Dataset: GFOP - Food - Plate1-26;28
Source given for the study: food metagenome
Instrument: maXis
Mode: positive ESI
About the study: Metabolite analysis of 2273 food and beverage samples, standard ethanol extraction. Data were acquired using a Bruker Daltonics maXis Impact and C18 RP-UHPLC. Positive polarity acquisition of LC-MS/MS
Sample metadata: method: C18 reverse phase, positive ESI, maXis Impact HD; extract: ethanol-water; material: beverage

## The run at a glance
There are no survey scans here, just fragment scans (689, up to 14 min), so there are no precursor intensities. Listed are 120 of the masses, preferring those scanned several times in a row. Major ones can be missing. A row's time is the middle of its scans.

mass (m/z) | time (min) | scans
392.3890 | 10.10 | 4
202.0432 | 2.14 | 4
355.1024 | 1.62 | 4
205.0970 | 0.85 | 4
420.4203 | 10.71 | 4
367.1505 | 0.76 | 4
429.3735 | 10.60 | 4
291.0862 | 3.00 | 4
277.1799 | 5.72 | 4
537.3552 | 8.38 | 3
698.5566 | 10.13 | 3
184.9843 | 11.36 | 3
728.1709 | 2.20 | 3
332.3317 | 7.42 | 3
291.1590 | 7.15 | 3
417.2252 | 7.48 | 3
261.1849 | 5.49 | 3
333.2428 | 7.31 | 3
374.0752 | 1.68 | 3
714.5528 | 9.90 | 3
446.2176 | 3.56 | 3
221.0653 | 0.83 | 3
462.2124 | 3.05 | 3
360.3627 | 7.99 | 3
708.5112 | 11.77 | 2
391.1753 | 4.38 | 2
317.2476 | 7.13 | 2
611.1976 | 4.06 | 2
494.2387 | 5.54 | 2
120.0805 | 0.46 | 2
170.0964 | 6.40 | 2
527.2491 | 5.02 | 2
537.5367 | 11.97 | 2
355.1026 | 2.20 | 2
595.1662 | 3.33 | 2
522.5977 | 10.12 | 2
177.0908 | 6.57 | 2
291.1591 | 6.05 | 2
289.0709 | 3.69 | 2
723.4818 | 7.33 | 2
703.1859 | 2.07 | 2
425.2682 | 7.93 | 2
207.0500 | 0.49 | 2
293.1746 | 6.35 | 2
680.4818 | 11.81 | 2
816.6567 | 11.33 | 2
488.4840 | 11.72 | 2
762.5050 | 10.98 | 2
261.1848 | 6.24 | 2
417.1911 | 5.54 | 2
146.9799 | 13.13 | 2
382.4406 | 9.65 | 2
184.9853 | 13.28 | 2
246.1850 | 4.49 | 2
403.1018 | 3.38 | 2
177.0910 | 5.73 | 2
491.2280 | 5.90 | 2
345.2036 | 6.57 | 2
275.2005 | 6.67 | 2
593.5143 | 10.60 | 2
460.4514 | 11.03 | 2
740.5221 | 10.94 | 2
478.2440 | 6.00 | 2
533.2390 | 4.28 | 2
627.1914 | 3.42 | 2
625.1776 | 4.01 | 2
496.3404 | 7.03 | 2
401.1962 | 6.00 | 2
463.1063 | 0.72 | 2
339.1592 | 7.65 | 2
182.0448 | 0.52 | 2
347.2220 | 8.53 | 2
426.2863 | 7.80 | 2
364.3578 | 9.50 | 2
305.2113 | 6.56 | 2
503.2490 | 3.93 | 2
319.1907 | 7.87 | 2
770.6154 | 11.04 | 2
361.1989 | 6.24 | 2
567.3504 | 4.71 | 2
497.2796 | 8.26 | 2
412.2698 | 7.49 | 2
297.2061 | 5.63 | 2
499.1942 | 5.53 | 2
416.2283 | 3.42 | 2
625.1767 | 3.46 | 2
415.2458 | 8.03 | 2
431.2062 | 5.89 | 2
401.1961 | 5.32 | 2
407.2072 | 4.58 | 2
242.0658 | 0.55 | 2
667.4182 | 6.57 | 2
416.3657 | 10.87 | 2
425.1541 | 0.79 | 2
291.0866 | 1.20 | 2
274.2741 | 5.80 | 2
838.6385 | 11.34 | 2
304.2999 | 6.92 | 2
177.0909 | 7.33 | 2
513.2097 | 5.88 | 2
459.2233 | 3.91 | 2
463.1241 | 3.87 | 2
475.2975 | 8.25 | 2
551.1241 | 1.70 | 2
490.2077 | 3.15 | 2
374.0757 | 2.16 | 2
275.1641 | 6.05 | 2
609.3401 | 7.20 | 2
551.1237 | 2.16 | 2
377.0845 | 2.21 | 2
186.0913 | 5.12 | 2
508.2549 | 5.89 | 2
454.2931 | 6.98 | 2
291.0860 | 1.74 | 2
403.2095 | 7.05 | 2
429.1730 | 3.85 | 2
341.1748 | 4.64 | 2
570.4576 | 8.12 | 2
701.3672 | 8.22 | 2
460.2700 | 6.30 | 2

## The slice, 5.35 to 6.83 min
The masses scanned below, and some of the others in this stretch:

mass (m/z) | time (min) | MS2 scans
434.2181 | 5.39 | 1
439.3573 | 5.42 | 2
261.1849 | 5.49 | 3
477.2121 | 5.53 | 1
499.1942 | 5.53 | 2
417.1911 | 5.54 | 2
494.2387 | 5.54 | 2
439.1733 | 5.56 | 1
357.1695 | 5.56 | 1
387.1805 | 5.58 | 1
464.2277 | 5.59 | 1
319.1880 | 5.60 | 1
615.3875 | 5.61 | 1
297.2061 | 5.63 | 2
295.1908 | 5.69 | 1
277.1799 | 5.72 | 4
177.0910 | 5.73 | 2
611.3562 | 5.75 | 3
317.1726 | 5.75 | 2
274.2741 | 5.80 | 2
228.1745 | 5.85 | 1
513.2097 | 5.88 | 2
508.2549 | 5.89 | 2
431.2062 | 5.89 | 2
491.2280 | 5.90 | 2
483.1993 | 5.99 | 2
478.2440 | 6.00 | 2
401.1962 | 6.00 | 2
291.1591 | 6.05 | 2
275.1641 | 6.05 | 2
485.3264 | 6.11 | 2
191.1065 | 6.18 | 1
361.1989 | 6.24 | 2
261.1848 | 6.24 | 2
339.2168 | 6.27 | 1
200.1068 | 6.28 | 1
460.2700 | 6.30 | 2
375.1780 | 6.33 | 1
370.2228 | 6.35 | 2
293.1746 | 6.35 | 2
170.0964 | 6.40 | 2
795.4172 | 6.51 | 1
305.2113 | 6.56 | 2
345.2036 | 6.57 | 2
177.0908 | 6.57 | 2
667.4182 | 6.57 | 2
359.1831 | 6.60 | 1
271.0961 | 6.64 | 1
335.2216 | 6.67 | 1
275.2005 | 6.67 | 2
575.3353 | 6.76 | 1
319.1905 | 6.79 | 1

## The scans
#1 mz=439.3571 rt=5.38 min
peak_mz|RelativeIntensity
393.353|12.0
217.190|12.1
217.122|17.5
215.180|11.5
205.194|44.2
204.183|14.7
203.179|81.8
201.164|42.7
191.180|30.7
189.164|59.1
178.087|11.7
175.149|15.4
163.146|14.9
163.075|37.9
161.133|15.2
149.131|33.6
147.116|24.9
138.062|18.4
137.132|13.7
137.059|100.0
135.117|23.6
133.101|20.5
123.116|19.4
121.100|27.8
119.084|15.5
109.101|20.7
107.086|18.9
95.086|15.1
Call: Composition C30H47O2+; not identified further.
Peak formulas, by exact mass:
217.122 C14H17O2+
215.180 C16H23+
205.194 C15H25+
203.179 C15H23+
201.164 C15H21+
191.180 C14H23+
189.164 C14H21+
163.075 C10H11O2+
161.133 C12H17+
147.116 C11H15+
137.132 C10H17+
137.059 C8H9O2+
135.117 C10H15+
133.101 C10H13+
123.116 C9H15+
121.100 C9H13+
119.084 C9H11+
109.101 C8H13+
107.086 C8H11+
95.086 C7H11+
Candidates, with the chance of each:
0.17 Oleanolic acid, CC1(C)CCC2(C(=O)O)CCC3(C)C(=CCC4C5(C)CCC(O)C(C)(C)C5CCC43C)C2C1 as [M+H-H2O]+
0.05 Betulinic Acid, C=C(C)C1CCC2(C(=O)O)CCC3(C)C(CCC4C5(C)CCC(O)C(C)(C)C5CCC43C)C12 as [M+H-H2O]+
0.05 Ursolic acid, CC1CCC2(C(=O)O)CCC3(C)C(=CCC4C5(C)CCC(O)C(C)(C)C5CCC43C)C2C1C as [M+H-H2O]+
0.03 CC1(C)CCC2(C(=O)O)CCC3(C)C(=CCC4C5(C)CC=CC(C)(C)C5CCC43C)C2C1 as [M+H]+
0.70 something else

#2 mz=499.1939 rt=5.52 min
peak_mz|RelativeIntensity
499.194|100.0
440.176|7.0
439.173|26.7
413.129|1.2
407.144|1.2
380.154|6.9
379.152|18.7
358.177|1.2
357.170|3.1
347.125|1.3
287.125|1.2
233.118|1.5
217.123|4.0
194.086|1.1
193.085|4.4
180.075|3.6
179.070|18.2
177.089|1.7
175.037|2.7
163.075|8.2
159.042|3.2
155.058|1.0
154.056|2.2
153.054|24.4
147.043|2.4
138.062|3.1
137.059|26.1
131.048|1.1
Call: [M+Na]+ of C25H32O9; best candidate, uncertain: COc1cc(CCC(CC(CCc2cc(O)c(O)c(OC)c2)OC(C)=O)OC(C)=O)ccc1O. Likely class: Diarylheptanoids.
Peak formulas, by exact mass:
499.194 precursor
407.144 C22H24NaO6+
357.170 C21H25O5+
347.125 C20H20NaO4+
287.125 C15H20NaO4+
233.118 C14H17O3+
217.123 C14H17O2+
193.085 C11H13O3+
179.070 C10H11O3+
177.089 C9H14NaO2+
175.037 C8H8NaO3+
163.075 C10H11O2+
159.042 C8H8NaO2+
153.054 C8H9O3+
147.043 C9H7O2+
137.059 C8H9O2+
131.048 C9H7O+
Candidates for C25H32O9 [M+Na]+, with the chance of each:
0.56 COc1cc(CCC(CC(CCc2cc(O)c(O)c(OC)c2)OC(C)=O)OC(C)=O)ccc1O
0.44 something else

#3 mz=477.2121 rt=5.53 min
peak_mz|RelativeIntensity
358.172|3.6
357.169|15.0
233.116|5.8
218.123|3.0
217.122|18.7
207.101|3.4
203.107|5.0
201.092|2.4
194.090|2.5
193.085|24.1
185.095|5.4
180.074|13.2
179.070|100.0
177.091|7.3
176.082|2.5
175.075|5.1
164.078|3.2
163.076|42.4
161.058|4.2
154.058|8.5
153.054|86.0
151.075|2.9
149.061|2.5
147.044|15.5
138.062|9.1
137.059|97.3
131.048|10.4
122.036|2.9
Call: Elutes with scan 2, and together they fit one molecule, C25H32O9, as [M+Na]+ there and [M+H]+ here. The ion is then C25H33O9+.
Peak formulas, by exact mass:
357.169 C21H25O5+
233.116 C14H17O3+
217.122 C14H17O2+
193.085 C11H13O3+
185.095 C13H13O+
179.070 C10H11O3+
177.091 C11H13O2+
175.075 C11H11O2+
163.076 C10H11O2+
161.058 C10H9O2+
153.054 C8H9O3+
147.044 C9H7O2+
137.059 C8H9O2+
131.048 C9H7O+
Candidates for C25H32O9 [M+H]+, with the chance of each:
0.46 COc1cc(CCC(CC(CCc2cc(O)c(O)c(OC)c2)OC(C)=O)OC(C)=O)ccc1O
0.54 something else

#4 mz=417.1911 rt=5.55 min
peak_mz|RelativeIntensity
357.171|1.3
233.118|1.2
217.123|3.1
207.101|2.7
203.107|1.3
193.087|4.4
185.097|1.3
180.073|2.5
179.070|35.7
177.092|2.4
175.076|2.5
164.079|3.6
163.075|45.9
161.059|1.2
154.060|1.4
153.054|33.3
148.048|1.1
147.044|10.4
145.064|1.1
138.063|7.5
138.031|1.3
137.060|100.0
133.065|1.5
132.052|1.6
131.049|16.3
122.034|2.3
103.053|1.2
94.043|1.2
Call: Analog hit: Hexahydrocurcumin | COc1cc(CCC(=O)CC(O)CCc2ccc(O)c(OC)c2)ccc1O | [M+H]+ | delta +42.0106 | +C2H2O. Ion C23H29O7+, neutral C23H28O7. Treat the relationship as a lead only.
Peak formulas, by exact mass:
207.101 C12H15O3+
179.070 C10H11O3+
177.092 C11H13O2+
163.075 C10H11O2+
145.064 C10H9O+
137.060 C8H9O2+
131.049 C9H7O+

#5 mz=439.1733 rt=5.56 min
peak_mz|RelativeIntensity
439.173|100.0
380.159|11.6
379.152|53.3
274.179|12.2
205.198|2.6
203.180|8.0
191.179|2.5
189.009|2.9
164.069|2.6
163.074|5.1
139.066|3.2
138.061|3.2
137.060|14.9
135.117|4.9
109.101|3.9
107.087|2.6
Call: Comes out with scan 4, and together they fit one molecule, C23H28O7, as [M+H]+ there and [M+Na]+ here. That would make the ion C23H28NaO7+.
Peak formulas, by exact mass:
439.173 precursor
379.152 C21H24NaO5+
191.179 C14H23+
163.074 C8H12NaO2+
137.060 C8H9O2+
135.117 C10H15+
109.101 C8H13+

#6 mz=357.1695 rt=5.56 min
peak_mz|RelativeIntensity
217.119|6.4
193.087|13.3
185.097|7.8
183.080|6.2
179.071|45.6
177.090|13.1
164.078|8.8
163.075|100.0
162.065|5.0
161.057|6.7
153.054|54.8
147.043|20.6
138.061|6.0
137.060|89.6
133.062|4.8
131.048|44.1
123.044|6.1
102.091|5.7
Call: Composition C21H25O5+; not identified further.
Peak formulas, by exact mass:
185.097 C13H13O+
183.080 C13H11O+
179.071 C10H11O3+
177.090 C11H13O2+
163.075 C10H11O2+
153.054 C8H9O3+
147.043 C9H7O2+
137.060 C8H9O2+
123.044 C7H7O2+

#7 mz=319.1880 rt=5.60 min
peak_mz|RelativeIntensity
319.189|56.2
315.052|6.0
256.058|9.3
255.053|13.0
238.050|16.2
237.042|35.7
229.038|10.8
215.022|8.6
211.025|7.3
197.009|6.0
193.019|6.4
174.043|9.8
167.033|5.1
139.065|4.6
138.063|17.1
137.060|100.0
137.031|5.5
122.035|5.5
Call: Ion C17H28NaO4+, likely [M+Na]+ of C17H28O4; structure open. This ion alone may not settle the call.
Peak formulas, by exact mass:
319.189 precursor
137.060 C8H9O2+

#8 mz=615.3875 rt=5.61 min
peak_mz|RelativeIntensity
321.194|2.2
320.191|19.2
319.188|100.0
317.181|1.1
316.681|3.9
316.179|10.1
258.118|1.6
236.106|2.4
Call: Appears at about the same time as scan 7, and together they fit one molecule, C17H28O4, as [M+Na]+ there and [2M+Na]+ here. So this ion is probably C34H56NaO8+.
Peak formulas, by exact mass:
319.188 C17H28NaO4+

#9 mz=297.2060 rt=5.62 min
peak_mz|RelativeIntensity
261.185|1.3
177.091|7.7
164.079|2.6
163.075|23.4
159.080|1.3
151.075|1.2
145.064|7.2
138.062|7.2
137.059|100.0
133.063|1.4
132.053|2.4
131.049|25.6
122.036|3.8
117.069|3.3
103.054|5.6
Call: Elutes with scan 7, and the two masses fit one molecule, C17H28O4, as [M+Na]+ there and [M+H]+ here. Tentatively [6]-Gingerdiol, CCCCCC(O)CC(O)CCc1ccc(O)c(OC)c1 or a related isomer (C17H28O4, [M+H]+). Likely class: Phenols.
Peak formulas, by exact mass:
163.075 C10H11O2+
145.064 C10H9O+
137.059 C8H9O2+
131.049 C9H7O+
103.054 C8H7+

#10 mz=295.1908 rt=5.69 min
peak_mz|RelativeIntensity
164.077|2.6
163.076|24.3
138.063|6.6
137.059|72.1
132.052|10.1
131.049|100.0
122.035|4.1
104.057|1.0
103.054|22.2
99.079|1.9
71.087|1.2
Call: Ion C17H27O4+, likely [M+H]+ of C17H26O4; structure open.
Peak formulas, by exact mass:
163.076 C10H11O2+
137.059 C8H9O2+
131.049 C9H7O+
103.054 C8H7+
Candidates for C17H26O4 [M+H]+, with the chance of each:
0.19 3-hydroxy-1-(4-hydroxy-3-methoxyphenyl)decan-5-one, CCCCCC(=O)CC(O)CCc1ccc(O)c(OC)c1 (in silico)
0.81 something else

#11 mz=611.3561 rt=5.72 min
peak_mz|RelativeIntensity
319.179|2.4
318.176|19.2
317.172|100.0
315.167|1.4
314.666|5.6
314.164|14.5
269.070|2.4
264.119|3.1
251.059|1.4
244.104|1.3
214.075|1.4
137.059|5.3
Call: Appears at about the same time as scan 10, and the two masses fit one molecule, C17H26O4, as [M+H]+ there and [2M+Na]+ here. The ion is then C34H52NaO8+.
Peak formulas, by exact mass:
137.059 C8H9O2+

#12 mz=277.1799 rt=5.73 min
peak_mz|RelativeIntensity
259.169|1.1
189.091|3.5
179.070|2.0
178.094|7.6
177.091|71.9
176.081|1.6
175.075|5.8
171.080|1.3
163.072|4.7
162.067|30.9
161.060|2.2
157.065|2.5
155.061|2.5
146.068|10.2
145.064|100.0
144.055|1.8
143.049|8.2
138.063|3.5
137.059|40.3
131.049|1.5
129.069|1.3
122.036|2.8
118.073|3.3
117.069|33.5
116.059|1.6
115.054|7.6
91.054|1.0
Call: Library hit: 6-Gingerol; C17H26O4; [M+H-H2O]+; CCCCCC(O)CC(=O)CCc1ccc(O)c(OC)c1.
Peak formulas, by exact mass:
259.169 C17H23O2+
189.091 C12H13O2+
177.091 C11H13O2+
175.075 C11H11O2+
162.067 C10H10O2+•
161.060 C10H9O2+
145.064 C10H9O+
143.049 C10H7O+
137.059 C8H9O2+
131.049 C9H7O+
129.069 C10H9+
117.069 C9H9+
115.054 C9H7+
91.054 C7H7+ benzyl/tropylium

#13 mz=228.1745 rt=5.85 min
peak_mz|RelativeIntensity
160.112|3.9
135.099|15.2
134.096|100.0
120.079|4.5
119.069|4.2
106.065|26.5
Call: Composition C16H22N+; not identified further.
Peak formulas, by exact mass:
134.096 C9H12N+
106.065 C7H8N+

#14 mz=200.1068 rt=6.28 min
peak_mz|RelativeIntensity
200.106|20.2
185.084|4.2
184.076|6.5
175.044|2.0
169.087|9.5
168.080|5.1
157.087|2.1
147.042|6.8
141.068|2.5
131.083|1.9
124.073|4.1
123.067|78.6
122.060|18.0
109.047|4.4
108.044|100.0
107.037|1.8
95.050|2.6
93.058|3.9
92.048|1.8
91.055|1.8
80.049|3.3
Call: [M+H]+ of C13H13NO; best candidate, uncertain: 4-methoxy-N-phenylaniline, COc1ccc(Nc2ccccc2)cc1. Likely class: Phenol ethers.
Peak formulas, by exact mass:
200.106 precursor
184.076 C12H10NO+
168.080 C12H10N+
123.067 C7H9NO+•
122.060 C7H8NO+
108.044 C6H6NO+
Candidates for C13H13NO [M+H]+, with the chance of each:
0.67 4-methoxy-N-phenylaniline, COc1ccc(Nc2ccccc2)cc1
0.33 something else

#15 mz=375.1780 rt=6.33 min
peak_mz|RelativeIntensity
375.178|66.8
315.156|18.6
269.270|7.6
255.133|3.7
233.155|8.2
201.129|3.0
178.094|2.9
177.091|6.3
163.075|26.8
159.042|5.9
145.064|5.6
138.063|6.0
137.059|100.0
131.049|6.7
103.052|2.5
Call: [M+H]+ of C21H26O6; probably Hexahydrocurcumin, COc1cc(CCC(=O)CC(O)CCc2ccc(O)c(OC)c2)ccc1O or a near isomer. Likely class: Diarylheptanoids.
Peak formulas, by exact mass:
375.178 precursor
177.091 C11H13O2+
163.075 C10H11O2+
145.064 C10H9O+
137.059 C8H9O2+
131.049 C9H7O+
Candidates for C21H26O6 [M+H]+, with the chance of each:
0.26 Hexahydrocurcumin, COc1cc(CCC(=O)CC(O)CCc2ccc(O)c(OC)c2)ccc1O
0.03 COc1cc(CCC(=O)CC(O)CCc2ccc(O)c(CO)c2)ccc1O
0.71 something else

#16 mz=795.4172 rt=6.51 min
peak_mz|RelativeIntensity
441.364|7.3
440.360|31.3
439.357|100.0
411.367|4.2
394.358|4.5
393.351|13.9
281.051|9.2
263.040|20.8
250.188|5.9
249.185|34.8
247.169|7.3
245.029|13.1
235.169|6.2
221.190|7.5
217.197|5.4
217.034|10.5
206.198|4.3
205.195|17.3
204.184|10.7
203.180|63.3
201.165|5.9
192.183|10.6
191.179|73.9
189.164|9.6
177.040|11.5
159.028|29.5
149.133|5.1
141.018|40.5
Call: Tentatively Betavulgaroside IV, CC1(C)CCC2(C(=O)O)CCC3(C)C(=CCC4C5(C)CCC(OC6OC(C(=O)O)C(O)C(OC(OCC(=O)O)C(O)C(=O)O)C6O)C(C)(C)C5CCC43C)C2C1 or a related isomer (C41H62O15, [M+H]+).
Peak formulas, by exact mass:
439.357 C30H47O2+
393.351 C29H45+
281.051 C9H13O10+
263.040 C9H11O9+
249.185 C16H25O2+
247.169 C16H23O2+
245.029 C9H9O8+
235.169 C15H23O2+
221.190 C15H25O+
217.034 C8H9O7+
205.195 C15H25+
203.180 C15H23+
191.179 C14H23+
189.164 C14H21+
159.028 C6H7O5+
149.133 C11H17+
141.018 C6H5O4+
Candidates for C41H62O15 [M+H]+, with the chance of each:
0.40 Betavulgaroside IV, CC1(C)CCC2(C(=O)O)CCC3(C)C(=CCC4C5(C)CCC(OC6OC(C(=O)O)C(O)C(OC(OCC(=O)O)C(O)C(=O)O)C6O)C(C)(C)C5CCC43C)C2C1
0.60 something else

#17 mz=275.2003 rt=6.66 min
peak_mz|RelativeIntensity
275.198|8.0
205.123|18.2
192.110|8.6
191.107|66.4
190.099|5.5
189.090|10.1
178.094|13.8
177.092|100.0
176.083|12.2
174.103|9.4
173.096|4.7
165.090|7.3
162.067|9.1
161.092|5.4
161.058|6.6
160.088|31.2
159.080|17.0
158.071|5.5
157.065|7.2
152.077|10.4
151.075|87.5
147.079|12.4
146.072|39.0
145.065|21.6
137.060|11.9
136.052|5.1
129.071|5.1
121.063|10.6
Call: Composition C18H27O2+; not identified further.
Peak formulas, by exact mass:
275.198 precursor
205.123 C13H17O2+
191.107 C12H15O2+
189.090 C12H13O2+
176.083 C11H12O2+•
173.096 C12H13O+
165.090 C10H13O2+
160.088 C11H12O+•
159.080 C11H11O+
151.075 C9H11O2+
146.072 C10H10O+•
145.065 C10H9O+
137.060 C8H9O2+
Candidates for C18H28O3 [M+H-H2O]+, with the chance of each:
0.10 CCCCCCCC(O)C=Cc1ccc(OC)c(OC)c1 (in silico)
0.90 something else

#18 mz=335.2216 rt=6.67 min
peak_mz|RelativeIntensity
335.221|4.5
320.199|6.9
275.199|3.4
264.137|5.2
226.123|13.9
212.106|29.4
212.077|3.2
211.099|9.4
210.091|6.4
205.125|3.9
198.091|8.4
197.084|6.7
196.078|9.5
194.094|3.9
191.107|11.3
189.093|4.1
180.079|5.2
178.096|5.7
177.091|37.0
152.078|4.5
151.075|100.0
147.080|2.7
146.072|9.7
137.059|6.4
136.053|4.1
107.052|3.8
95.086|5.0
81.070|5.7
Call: Ion formula probably C20H31O4+. The call may need more than this one scan.
Peak formulas, by exact mass:
335.221 precursor
191.107 C12H15O2+
177.091 C11H13O2+
151.075 C9H11O2+
137.059 C8H9O2+
95.086 C7H11+
81.070 C6H9+
Candidates for C20H32O5 [M+H-H2O]+, with the chance of each:
0.17 CCCCCC(CC(O)CCc1ccc(OC)c(OC)c1)OC(C)=O
0.11 CCCCCC(O)CC(CCc1ccc(OC)c(OC)c1)OC(C)=O
0.72 something else

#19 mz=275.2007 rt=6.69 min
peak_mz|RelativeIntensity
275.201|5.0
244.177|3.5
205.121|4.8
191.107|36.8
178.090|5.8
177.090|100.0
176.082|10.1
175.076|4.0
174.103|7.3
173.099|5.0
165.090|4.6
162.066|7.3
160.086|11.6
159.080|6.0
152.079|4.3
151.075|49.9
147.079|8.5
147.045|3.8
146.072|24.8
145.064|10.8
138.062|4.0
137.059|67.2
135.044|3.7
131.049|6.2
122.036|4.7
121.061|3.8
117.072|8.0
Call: Composition C18H27O2+; not identified further.
Peak formulas, by exact mass:
275.201 precursor
205.121 C13H17O2+
191.107 C12H15O2+
177.090 C11H13O2+
176.082 C11H12O2+•
165.090 C10H13O2+
159.080 C11H11O+
151.075 C9H11O2+
146.072 C10H10O+•
145.064 C10H9O+
137.059 C8H9O2+
131.049 C9H7O+
Candidates for C18H28O3 [M+H-H2O]+, with the chance of each:
0.10 CCCCCCCC(O)C=Cc1ccc(OC)c(OC)c1 (in silico)
0.90 something else

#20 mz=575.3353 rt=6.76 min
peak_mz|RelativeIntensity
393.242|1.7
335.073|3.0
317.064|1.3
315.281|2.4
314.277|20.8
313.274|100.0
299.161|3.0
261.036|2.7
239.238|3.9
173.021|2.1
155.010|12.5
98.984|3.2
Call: Composition C34H48NaO6+; not identified further.
Peak formulas, by exact mass:
313.274 C19H37O3+

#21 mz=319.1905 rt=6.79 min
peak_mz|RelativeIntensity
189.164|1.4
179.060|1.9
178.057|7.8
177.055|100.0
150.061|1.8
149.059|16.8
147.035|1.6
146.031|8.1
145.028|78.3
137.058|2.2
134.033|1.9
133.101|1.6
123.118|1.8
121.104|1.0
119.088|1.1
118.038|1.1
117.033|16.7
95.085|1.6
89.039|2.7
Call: Tentatively CCCCCCCC(O)=CC(=O)C=Cc1ccc(O)c(OC)c1 or a related isomer (C19H26O4, [M+H]+).
Peak formulas, by exact mass:
177.055 C10H9O3+
149.059 C9H9O2+
145.028 C9H5O2+
117.033 C8H5O+
Candidates for C19H26O4 [M+H]+, with the chance of each:
0.25 CCCCCCCC(O)=CC(=O)C=Cc1ccc(O)c(OC)c1
0.75 something else

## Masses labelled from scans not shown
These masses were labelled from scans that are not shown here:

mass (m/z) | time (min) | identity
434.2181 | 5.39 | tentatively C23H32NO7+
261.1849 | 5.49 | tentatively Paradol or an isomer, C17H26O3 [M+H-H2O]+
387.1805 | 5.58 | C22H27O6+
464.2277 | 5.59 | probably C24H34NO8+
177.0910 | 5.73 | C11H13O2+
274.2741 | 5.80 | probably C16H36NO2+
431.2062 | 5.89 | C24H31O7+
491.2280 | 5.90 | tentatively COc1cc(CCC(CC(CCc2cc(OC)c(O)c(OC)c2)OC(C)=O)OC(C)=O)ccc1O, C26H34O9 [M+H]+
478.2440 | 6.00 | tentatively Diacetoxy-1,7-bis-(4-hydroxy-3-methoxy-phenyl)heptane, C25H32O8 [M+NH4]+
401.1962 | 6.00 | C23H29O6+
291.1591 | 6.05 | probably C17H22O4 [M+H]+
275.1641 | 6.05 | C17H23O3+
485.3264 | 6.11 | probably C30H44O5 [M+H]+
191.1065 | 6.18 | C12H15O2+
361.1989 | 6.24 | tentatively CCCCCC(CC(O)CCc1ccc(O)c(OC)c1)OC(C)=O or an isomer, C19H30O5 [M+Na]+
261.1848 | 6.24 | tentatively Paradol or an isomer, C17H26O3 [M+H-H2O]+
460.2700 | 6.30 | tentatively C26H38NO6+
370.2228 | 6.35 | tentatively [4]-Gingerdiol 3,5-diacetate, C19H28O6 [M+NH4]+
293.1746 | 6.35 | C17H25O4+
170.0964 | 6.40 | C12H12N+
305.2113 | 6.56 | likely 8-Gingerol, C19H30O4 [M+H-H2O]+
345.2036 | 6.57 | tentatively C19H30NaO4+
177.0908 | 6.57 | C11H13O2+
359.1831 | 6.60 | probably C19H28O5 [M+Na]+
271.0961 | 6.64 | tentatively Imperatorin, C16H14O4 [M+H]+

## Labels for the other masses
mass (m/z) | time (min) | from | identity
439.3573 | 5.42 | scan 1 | C30H47O2+
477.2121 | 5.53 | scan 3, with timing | probably [M+H]+ of the molecule that gives 499.1942 (C25H32O9)
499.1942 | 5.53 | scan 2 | tentatively COc1cc(CCC(CC(CCc2cc(O)c(O)c(OC)c2)OC(C)=O)OC(C)=O)ccc1O, C25H32O9 [M+Na]+
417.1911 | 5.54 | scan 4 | probably C23H28O7 [M+H]+
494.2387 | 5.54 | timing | probably [M+NH4]+ of the molecule that gives 499.1942 (C25H32O9)
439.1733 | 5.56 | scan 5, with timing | probably [M+Na]+ of the molecule that gives 417.1911 (C23H28O7)
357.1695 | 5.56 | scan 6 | C21H25O5+
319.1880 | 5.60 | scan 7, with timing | probably [M+Na]+ of the molecule that gives 297.2061 (tentatively [6]-Gingerdiol or an isomer)
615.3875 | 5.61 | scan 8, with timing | probably [2M+Na]+ of the molecule that gives 297.2061 (tentatively [6]-Gingerdiol or an isomer)
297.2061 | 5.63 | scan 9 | tentatively [6]-Gingerdiol or an isomer, C17H28O4 [M+H]+
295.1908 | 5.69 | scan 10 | probably C17H26O4 [M+H]+
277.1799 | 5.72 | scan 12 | putatively 6-Gingerol, C17H26O4 [M+H-H2O]+
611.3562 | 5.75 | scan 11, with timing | probably [2M+Na]+ of the molecule that gives 277.1799 (putatively 6-Gingerol)
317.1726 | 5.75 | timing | probably [M+Na]+ of the molecule that gives 295.1908 (C17H26O4)
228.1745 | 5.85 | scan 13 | C16H22N+
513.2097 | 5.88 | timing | probably [M+Na]+ of the molecule that gives 491.2280 (C26H34O9)
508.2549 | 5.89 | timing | probably [M+NH4]+ of the molecule that gives 491.2280 (C26H34O9)
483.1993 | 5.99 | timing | probably [M+Na]+ of the molecule that gives 478.2440 (C25H32O8)
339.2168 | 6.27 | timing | probably [M+H]+ of the molecule that gives 361.1989 (tentatively CCCCCC(CC(O)CCc1ccc(O)c(OC)c1)OC(C)=O or an isomer)
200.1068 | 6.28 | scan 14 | tentatively 4-methoxy-N-phenylaniline, C13H13NO [M+H]+, usually a lab contaminant
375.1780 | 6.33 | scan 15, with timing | likely Hexahydrocurcumin or an isomer, C21H26O6 [M+H]+, though it may just be [M+Na]+ of the molecule that gives 370.2228 (tentatively [4]-Gingerdiol 3,5-diacetate)
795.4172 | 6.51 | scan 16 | tentatively Betavulgaroside IV or an isomer, C41H62O15 [M+H]+
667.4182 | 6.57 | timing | probably [2M+Na]+ of the molecule that gives 305.2113 (likely 8-Gingerol)
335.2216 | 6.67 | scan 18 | tentatively C20H31O4+
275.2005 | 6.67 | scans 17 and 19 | C18H27O2+
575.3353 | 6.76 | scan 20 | C34H48NaO6+
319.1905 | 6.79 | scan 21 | tentatively CCCCCCCC(O)=CC(=O)C=Cc1ccc(O)c(OC)c1 or an isomer, C19H26O4 [M+H]+

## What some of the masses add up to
- At 5.53 min, 3 masses probably come from one molecule, tentatively COc1cc(CCC(CC(CCc2cc(O)c(O)c(OC)c2)OC(C)=O)OC(C)=O)ccc1O (C25H32O9): 499.1942 [M+Na]+, 477.2121 [M+H]+ and 494.2387 [M+NH4]+.
- At 5.54 min, 2 masses probably come from one molecule, C23H28O7: 417.1911 [M+H]+ and 439.1733 [M+Na]+.
- At 5.63 min, 3 masses probably come from one molecule, tentatively [6]-Gingerdiol or an isomer (C17H28O4): 297.2061 [M+H]+, 319.1880 [M+Na]+ and 615.3875 [2M+Na]+.
- At 5.69 min, 2 masses probably come from one molecule, C17H26O4: 295.1908 [M+H]+ and 317.1726 [M+Na]+.
- At 5.72 min, 2 masses probably come from one molecule, putatively 6-Gingerol (C17H26O4): 277.1799 [M+H-H2O]+ and 611.3562 [2M+Na]+.
- At 5.90 min, 3 masses probably come from one molecule, tentatively COc1cc(CCC(CC(CCc2cc(OC)c(O)c(OC)c2)OC(C)=O)OC(C)=O)ccc1O (C26H34O9): 491.2280 [M+H]+, 513.2097 [M+Na]+ and 508.2549 [M+NH4]+.
- At 6.00 min, 2 masses probably come from one molecule, tentatively Diacetoxy-1,7-bis-(4-hydroxy-3-methoxy-phenyl)heptane (C25H32O8): 478.2440 [M+NH4]+ and 483.1993 [M+Na]+.
- At 6.24 min, 2 masses probably come from one molecule, tentatively CCCCCC(CC(O)CCc1ccc(O)c(OC)c1)OC(C)=O or an isomer (C19H30O5): 361.1989 [M+Na]+ and 339.2168 [M+H]+.
- At 6.56 min, 2 masses probably come from one molecule, likely 8-Gingerol (C19H30O4): 305.2113 [M+H-H2O]+ and 667.4182 [2M+Na]+.